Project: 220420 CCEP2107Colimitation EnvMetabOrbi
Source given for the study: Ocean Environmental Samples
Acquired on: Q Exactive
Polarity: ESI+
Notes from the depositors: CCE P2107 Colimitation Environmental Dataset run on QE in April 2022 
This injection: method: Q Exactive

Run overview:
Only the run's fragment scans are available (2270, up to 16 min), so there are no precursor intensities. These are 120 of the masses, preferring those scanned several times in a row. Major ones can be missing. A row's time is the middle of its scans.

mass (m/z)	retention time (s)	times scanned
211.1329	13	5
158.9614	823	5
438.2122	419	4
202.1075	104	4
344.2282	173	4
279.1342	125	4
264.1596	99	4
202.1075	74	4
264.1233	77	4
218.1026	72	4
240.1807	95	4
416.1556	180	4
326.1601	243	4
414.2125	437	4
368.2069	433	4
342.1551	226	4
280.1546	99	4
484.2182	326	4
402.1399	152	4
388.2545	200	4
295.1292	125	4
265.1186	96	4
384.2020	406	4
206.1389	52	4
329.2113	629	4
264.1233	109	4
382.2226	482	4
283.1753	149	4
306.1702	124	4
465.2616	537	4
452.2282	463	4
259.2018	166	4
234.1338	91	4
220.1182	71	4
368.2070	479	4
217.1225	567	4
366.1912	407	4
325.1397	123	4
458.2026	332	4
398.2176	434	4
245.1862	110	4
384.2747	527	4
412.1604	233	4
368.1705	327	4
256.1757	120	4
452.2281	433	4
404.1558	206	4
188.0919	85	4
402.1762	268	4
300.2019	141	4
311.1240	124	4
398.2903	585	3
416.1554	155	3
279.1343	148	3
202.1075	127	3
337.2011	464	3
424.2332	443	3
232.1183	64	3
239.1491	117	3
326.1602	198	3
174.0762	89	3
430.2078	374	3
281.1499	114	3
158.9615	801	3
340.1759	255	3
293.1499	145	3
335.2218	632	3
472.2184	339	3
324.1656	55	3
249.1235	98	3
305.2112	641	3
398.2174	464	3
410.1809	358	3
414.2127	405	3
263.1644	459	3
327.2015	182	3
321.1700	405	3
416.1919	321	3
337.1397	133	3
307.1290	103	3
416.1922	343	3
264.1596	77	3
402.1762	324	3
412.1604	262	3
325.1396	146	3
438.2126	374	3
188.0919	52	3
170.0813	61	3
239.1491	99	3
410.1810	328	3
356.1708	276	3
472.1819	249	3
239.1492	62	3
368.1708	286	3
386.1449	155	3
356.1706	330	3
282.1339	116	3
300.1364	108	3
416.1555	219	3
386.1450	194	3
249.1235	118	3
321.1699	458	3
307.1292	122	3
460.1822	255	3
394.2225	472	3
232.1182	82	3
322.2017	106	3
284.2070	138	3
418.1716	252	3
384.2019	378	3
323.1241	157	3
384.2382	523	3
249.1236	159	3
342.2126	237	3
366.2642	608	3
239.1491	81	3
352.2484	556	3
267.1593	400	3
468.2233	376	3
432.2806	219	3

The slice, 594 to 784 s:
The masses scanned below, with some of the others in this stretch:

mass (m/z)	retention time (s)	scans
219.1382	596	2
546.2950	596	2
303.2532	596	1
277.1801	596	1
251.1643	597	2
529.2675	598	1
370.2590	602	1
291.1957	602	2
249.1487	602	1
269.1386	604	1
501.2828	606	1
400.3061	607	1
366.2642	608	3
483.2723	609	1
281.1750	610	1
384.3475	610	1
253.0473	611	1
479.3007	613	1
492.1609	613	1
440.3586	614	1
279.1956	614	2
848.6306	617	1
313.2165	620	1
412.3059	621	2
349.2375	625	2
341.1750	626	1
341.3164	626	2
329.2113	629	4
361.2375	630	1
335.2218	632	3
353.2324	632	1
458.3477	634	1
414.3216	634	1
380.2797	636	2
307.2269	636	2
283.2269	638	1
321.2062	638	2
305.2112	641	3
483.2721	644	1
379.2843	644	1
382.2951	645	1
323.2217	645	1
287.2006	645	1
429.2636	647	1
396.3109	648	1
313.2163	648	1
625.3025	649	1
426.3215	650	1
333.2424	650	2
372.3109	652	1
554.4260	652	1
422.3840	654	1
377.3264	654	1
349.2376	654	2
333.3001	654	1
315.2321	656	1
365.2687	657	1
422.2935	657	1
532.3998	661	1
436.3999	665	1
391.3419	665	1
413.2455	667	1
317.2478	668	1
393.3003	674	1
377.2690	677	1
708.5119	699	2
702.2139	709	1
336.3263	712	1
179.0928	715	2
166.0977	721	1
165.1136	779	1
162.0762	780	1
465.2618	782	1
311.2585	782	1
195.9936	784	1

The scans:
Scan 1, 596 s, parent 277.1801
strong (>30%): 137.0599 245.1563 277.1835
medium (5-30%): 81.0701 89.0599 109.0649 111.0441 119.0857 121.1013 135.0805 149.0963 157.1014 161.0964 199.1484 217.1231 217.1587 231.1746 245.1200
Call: Neutral losses: CH2O2 to 231.1746, C2H4O2 to 217.1587. C17H25O3+; most likely C17H24O3 as [M+H]+. No structure assigned.
Possible structures for C17H24O3 [M+H]+ (probability): shogaol, CCCCCC=CC(=O)CCc1ccc(O)c(OC)c1 (0.14); COC12OC(=O)C=C1CCC1(C)C(C)=CC2CCC1C (0.04); not listed (0.82)

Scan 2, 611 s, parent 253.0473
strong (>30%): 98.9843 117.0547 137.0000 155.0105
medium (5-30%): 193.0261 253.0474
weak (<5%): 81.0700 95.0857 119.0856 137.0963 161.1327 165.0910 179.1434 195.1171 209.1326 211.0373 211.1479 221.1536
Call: Fragments with one fitting formula: 117.0547 C5H9O3+. Candidate ion formulas, none certain: C8H14O7P+, score 0.53; C13H10NaO4+, score 0.13. If right, neutral C8H13O7P, [M+H]+.

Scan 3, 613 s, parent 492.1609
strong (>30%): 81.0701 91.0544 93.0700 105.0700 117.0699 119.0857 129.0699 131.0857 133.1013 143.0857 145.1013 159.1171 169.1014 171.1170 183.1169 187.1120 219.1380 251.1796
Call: Fragments with one fitting formula: 171.1170 C13H15+, 169.1014 C13H13+, 159.1171 C12H15+, 145.1013 C11H13+, 81.0701 C6H9+. Candidate ion formulas, none certain: C24H31NO6PS+, score 0.08.

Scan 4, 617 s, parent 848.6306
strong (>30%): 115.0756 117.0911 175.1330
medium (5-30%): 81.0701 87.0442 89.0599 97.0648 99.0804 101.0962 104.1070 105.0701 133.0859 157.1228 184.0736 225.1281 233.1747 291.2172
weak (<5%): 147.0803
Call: [M+NH4]+ of C42H86O15, probably CC(O)COC(C)COC(C)COC(C)COC(C)COC(C)COC(C)COC(C)COC(C)COC(C)COC(C)COC(C)COC(C)COC(C)CO.
Possible structures for C42H86O15 [M+NH4]+ (probability): CC(O)COC(C)COC(C)COC(C)COC(C)COC(C)COC(C)COC(C)COC(C)COC(C)COC(C)COC(C)COC(C)COC(C)CO (0.72); OCCCOCCCOCCCOCCCOCCCOCCCOCCCOCCCOCCCOCCCOCCCOCCCOCCCOCCCO (0.05); not listed (0.23)

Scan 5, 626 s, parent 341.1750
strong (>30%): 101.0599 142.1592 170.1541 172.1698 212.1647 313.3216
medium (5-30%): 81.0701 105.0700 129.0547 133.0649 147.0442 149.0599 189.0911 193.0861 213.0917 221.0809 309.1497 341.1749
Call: Best ion formula, uncertain: C21H25O4+. The call may need more than this one scan. Some main peaks are unassigned, so the spectrum may be mixed.

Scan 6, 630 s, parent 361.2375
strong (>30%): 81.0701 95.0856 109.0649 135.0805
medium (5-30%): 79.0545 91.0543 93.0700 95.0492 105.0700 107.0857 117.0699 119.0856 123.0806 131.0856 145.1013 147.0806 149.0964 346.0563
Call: C22H33O4+; most likely C22H32O4 as [M+H]+. No structure assigned.

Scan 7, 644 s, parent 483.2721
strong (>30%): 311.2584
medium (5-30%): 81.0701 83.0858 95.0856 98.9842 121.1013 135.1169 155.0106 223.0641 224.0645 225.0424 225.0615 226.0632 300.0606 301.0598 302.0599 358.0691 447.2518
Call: C22H44O9P+; most likely C22H43O9P as [M+H]+. No structure assigned. Likely class: Glycerophospholipids. This scan alone may not settle the call.

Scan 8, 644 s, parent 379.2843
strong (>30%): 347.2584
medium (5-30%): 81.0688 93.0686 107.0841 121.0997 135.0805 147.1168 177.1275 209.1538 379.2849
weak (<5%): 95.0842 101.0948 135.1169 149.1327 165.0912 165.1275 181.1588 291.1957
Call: Neutral losses: CH4O to 347.2584. C23H39O4+; most likely C23H38O4 as [M+H]+. No structure assigned.

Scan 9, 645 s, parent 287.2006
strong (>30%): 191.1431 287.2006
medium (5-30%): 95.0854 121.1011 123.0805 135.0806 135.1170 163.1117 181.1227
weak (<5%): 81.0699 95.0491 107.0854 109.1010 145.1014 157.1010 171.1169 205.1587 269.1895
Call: The ion is C19H27O2+.

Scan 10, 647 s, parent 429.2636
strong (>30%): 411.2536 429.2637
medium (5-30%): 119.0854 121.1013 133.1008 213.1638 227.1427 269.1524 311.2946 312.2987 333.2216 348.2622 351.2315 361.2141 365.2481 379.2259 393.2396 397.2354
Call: The ion is C26H37O5+.

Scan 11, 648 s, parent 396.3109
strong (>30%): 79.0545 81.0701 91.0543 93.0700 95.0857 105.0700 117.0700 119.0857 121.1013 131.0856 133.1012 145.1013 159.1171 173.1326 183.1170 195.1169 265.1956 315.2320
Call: The ion is C23H42NO4+.

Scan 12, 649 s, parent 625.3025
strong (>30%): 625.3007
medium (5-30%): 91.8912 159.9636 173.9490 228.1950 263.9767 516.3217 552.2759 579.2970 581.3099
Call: Neutral losses: CH2O2 to 579.2970. The ion is C36H41N4O6+. This scan alone may not settle the call.

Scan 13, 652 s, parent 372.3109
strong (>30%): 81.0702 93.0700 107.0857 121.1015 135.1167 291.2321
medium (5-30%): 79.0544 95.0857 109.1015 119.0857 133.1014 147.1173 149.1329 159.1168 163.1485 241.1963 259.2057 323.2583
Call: The ion is C21H42NO4+.

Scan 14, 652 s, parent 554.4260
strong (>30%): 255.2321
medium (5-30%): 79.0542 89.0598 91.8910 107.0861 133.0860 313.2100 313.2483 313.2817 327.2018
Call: [M+NH4]+ of C28H56O9; a weak lead is CCCCCCCCCCCCCC(=O)OCCOCCOCCOCCOCCOCCOCCO or something close to it.

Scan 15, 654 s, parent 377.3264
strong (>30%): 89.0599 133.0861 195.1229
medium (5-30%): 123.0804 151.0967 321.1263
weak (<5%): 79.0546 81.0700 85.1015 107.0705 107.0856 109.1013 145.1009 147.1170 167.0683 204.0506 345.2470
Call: C21H45O5+; most likely C21H44O5 as [M+H]+. No structure assigned.
Possible structures for C21H44O5 [M+H]+ (probability): 2-[2-[2-(2-tridecoxyethoxy)ethoxy]ethoxy]ethanol, CCCCCCCCCCCCCOCCOCCOCCOCCO (0.46); 2-[2-[2-[2-(11-methyldodecoxy)ethoxy]ethoxy]ethoxy]ethanol, CC(C)CCCCCCCCCCOCCOCCOCCOCCO (0.03); not listed (0.51)

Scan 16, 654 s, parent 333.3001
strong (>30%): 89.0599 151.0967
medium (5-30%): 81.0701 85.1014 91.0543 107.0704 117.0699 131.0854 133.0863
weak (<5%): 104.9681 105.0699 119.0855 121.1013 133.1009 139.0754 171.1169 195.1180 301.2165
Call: C19H41O4+; most likely C19H40O4 as [M+H]+. No structure assigned.
Possible structures for C19H40O4 [M+H]+ (probability): 2-[2-(2-tridecoxyethoxy)ethoxy]ethanol, CCCCCCCCCCCCCOCCOCCOCCO (0.51); not listed (0.49)

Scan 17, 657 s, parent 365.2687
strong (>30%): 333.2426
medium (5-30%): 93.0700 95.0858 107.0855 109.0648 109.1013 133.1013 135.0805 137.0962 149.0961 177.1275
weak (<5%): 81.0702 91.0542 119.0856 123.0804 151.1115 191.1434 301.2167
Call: The ion is C22H37O4+.

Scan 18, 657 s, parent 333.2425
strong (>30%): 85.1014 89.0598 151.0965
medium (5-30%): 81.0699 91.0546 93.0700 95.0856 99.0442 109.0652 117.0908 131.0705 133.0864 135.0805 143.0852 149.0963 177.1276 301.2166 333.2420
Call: The ion is C21H33O3+.

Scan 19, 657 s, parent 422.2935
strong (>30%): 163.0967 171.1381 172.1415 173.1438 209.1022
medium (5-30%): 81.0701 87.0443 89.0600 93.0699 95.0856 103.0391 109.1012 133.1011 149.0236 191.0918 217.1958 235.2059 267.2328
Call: Best ion formula, uncertain: C21H44NO5S+.

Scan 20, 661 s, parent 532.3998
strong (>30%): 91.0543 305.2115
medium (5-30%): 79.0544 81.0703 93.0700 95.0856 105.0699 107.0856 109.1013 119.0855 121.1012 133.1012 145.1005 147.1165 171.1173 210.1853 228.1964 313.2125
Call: Formula only (level 4): ion C32H54NO5+; adduct uncertain.

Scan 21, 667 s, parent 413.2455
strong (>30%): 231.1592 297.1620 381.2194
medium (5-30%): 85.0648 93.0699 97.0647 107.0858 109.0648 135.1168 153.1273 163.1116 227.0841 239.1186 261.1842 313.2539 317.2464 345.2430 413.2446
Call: Neutral losses: CH4O to 381.2194. Fragments with one fitting formula: 153.1273 C10H17O+, 135.1168 C10H15+, 109.0648 C7H9O+, 93.0699 C7H9+, 85.0648 C5H9O+. Candidate ion formulas, none certain: C22H38O5P+, score 0.83. If right, neutral C22H37O5P, [M+H]+.

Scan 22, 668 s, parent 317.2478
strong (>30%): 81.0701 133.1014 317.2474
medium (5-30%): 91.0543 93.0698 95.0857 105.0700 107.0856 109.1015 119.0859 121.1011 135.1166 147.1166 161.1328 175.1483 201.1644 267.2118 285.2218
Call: The ion is C21H33O2+.

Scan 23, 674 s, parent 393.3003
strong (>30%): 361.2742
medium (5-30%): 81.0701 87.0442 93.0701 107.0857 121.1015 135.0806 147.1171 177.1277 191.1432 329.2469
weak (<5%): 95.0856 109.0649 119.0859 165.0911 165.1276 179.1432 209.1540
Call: The ion is C24H41O4+.

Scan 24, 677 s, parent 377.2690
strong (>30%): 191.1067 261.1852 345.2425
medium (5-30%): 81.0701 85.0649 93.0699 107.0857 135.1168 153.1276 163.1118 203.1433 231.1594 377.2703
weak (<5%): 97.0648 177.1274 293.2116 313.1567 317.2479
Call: Neutral losses: CH4O to 345.2425. C23H37O4+; most likely C23H36O4 as [M+H]+. No structure assigned.

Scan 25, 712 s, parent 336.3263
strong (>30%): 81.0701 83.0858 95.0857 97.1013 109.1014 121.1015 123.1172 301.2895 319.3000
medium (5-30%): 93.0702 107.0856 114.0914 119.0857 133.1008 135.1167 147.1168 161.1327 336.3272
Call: C22H42NO+; most likely C22H41NO as [M+H]+. No structure assigned.

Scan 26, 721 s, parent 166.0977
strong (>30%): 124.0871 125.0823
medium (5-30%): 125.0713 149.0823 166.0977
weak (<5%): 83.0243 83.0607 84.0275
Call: C8H12N3O+; most likely C8H11N3O as [M+H]+. No structure assigned.
Possible structures for C8H11N3O [M+H]+ (probability): N-(2,5-dimethylpyrimidin-4-yl)acetamide, CC(=O)Nc1nc(C)ncc1C (in silico) (0.08); N-(2,6-dimethylpyrimidin-4-yl)acetamide, CC(=O)Nc1cc(C)nc(C)n1 (in silico) (0.06); N-(4,6-dimethylpyrimidin-2-yl)acetamide, CC(=O)Nc1nc(C)cc(C)n1 (0.06); not listed (0.80)

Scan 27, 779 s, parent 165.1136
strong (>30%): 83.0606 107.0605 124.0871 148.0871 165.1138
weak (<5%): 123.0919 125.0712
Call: The ion is C8H13N4+.

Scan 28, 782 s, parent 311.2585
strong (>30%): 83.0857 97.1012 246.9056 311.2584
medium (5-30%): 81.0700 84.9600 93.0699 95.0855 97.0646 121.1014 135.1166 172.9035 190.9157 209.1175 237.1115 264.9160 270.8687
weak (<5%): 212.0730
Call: The ion is C19H35O3+.

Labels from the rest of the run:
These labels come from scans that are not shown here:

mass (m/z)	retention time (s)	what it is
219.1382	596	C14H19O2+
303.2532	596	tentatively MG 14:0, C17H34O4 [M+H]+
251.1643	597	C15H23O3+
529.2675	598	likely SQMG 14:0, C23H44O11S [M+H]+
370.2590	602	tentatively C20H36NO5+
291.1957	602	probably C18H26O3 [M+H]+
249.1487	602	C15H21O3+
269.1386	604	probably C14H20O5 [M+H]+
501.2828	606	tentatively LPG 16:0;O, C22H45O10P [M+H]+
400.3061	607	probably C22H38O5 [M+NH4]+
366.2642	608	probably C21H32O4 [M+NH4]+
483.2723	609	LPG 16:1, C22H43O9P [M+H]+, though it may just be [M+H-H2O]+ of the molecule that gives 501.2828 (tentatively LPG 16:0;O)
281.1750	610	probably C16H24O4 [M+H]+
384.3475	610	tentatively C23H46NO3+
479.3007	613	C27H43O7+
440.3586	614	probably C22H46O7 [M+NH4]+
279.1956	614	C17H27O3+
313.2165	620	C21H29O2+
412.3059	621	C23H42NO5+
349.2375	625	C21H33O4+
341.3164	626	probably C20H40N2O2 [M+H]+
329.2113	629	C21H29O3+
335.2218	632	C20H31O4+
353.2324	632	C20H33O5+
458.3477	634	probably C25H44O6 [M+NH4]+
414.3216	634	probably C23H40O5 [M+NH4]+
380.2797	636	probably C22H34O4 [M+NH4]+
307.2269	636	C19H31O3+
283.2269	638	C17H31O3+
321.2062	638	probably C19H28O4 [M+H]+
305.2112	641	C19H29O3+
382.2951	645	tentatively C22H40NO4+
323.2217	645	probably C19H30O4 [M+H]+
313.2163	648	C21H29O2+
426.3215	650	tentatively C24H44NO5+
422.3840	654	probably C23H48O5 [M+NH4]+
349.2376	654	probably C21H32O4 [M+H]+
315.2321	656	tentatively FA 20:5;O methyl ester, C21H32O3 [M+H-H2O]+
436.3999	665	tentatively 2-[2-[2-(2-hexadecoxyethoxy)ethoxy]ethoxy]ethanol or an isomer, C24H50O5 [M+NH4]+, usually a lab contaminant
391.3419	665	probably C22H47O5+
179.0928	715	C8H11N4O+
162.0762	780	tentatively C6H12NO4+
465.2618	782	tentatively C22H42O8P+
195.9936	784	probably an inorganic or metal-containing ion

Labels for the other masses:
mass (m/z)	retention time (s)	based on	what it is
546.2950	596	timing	probably [M+NH4]+ of the molecule that gives 529.2675 (likely SQMG 14:0)
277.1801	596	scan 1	probably C17H24O3 [M+H]+
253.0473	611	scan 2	unknown
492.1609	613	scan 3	unknown
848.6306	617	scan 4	likely CC(O)COC(C)COC(C)COC(C)COC(C)COC(C)COC(C)COC(C)COC(C)COC(C)COC(C)COC(C)COC(C)COC(C)CO, C42H86O15 [M+NH4]+, usually a lab contaminant
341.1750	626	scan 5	tentatively C21H25O4+ (the spectrum may be mixed)
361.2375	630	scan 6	probably C22H32O4 [M+H]+
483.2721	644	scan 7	probably C22H43O9P [M+H]+
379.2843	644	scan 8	probably C23H38O4 [M+H]+
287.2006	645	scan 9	C19H27O2+
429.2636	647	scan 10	C26H37O5+
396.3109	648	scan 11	C23H42NO4+
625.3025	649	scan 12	probably C36H41N4O6+
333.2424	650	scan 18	C21H33O3+
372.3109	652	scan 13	C21H42NO4+
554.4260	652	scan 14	tentatively CCCCCCCCCCCCCC(=O)OCCOCCOCCOCCOCCOCCOCCO or an isomer, C28H56O9 [M+NH4]+, usually a lab contaminant
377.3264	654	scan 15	probably C21H44O5 [M+H]+
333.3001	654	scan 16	probably C19H40O4 [M+H]+
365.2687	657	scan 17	C22H37O4+
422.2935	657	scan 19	tentatively C21H44NO5S+
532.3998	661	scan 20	C32H54NO5+
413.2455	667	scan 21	unknown
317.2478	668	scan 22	C21H33O2+
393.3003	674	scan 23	C24H41O4+
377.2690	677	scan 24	probably C23H36O4 [M+H]+
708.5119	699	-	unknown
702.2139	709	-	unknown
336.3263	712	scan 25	probably C22H41NO [M+H]+
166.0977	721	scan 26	probably C8H11N3O [M+H]+
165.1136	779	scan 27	C8H13N4+
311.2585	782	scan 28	C19H35O3+

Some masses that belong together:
- At 598 s, 2 masses probably come from one molecule, likely SQMG 14:0 (C23H44O11S): 529.2675 [M+H]+ and 546.2950 [M+NH4]+.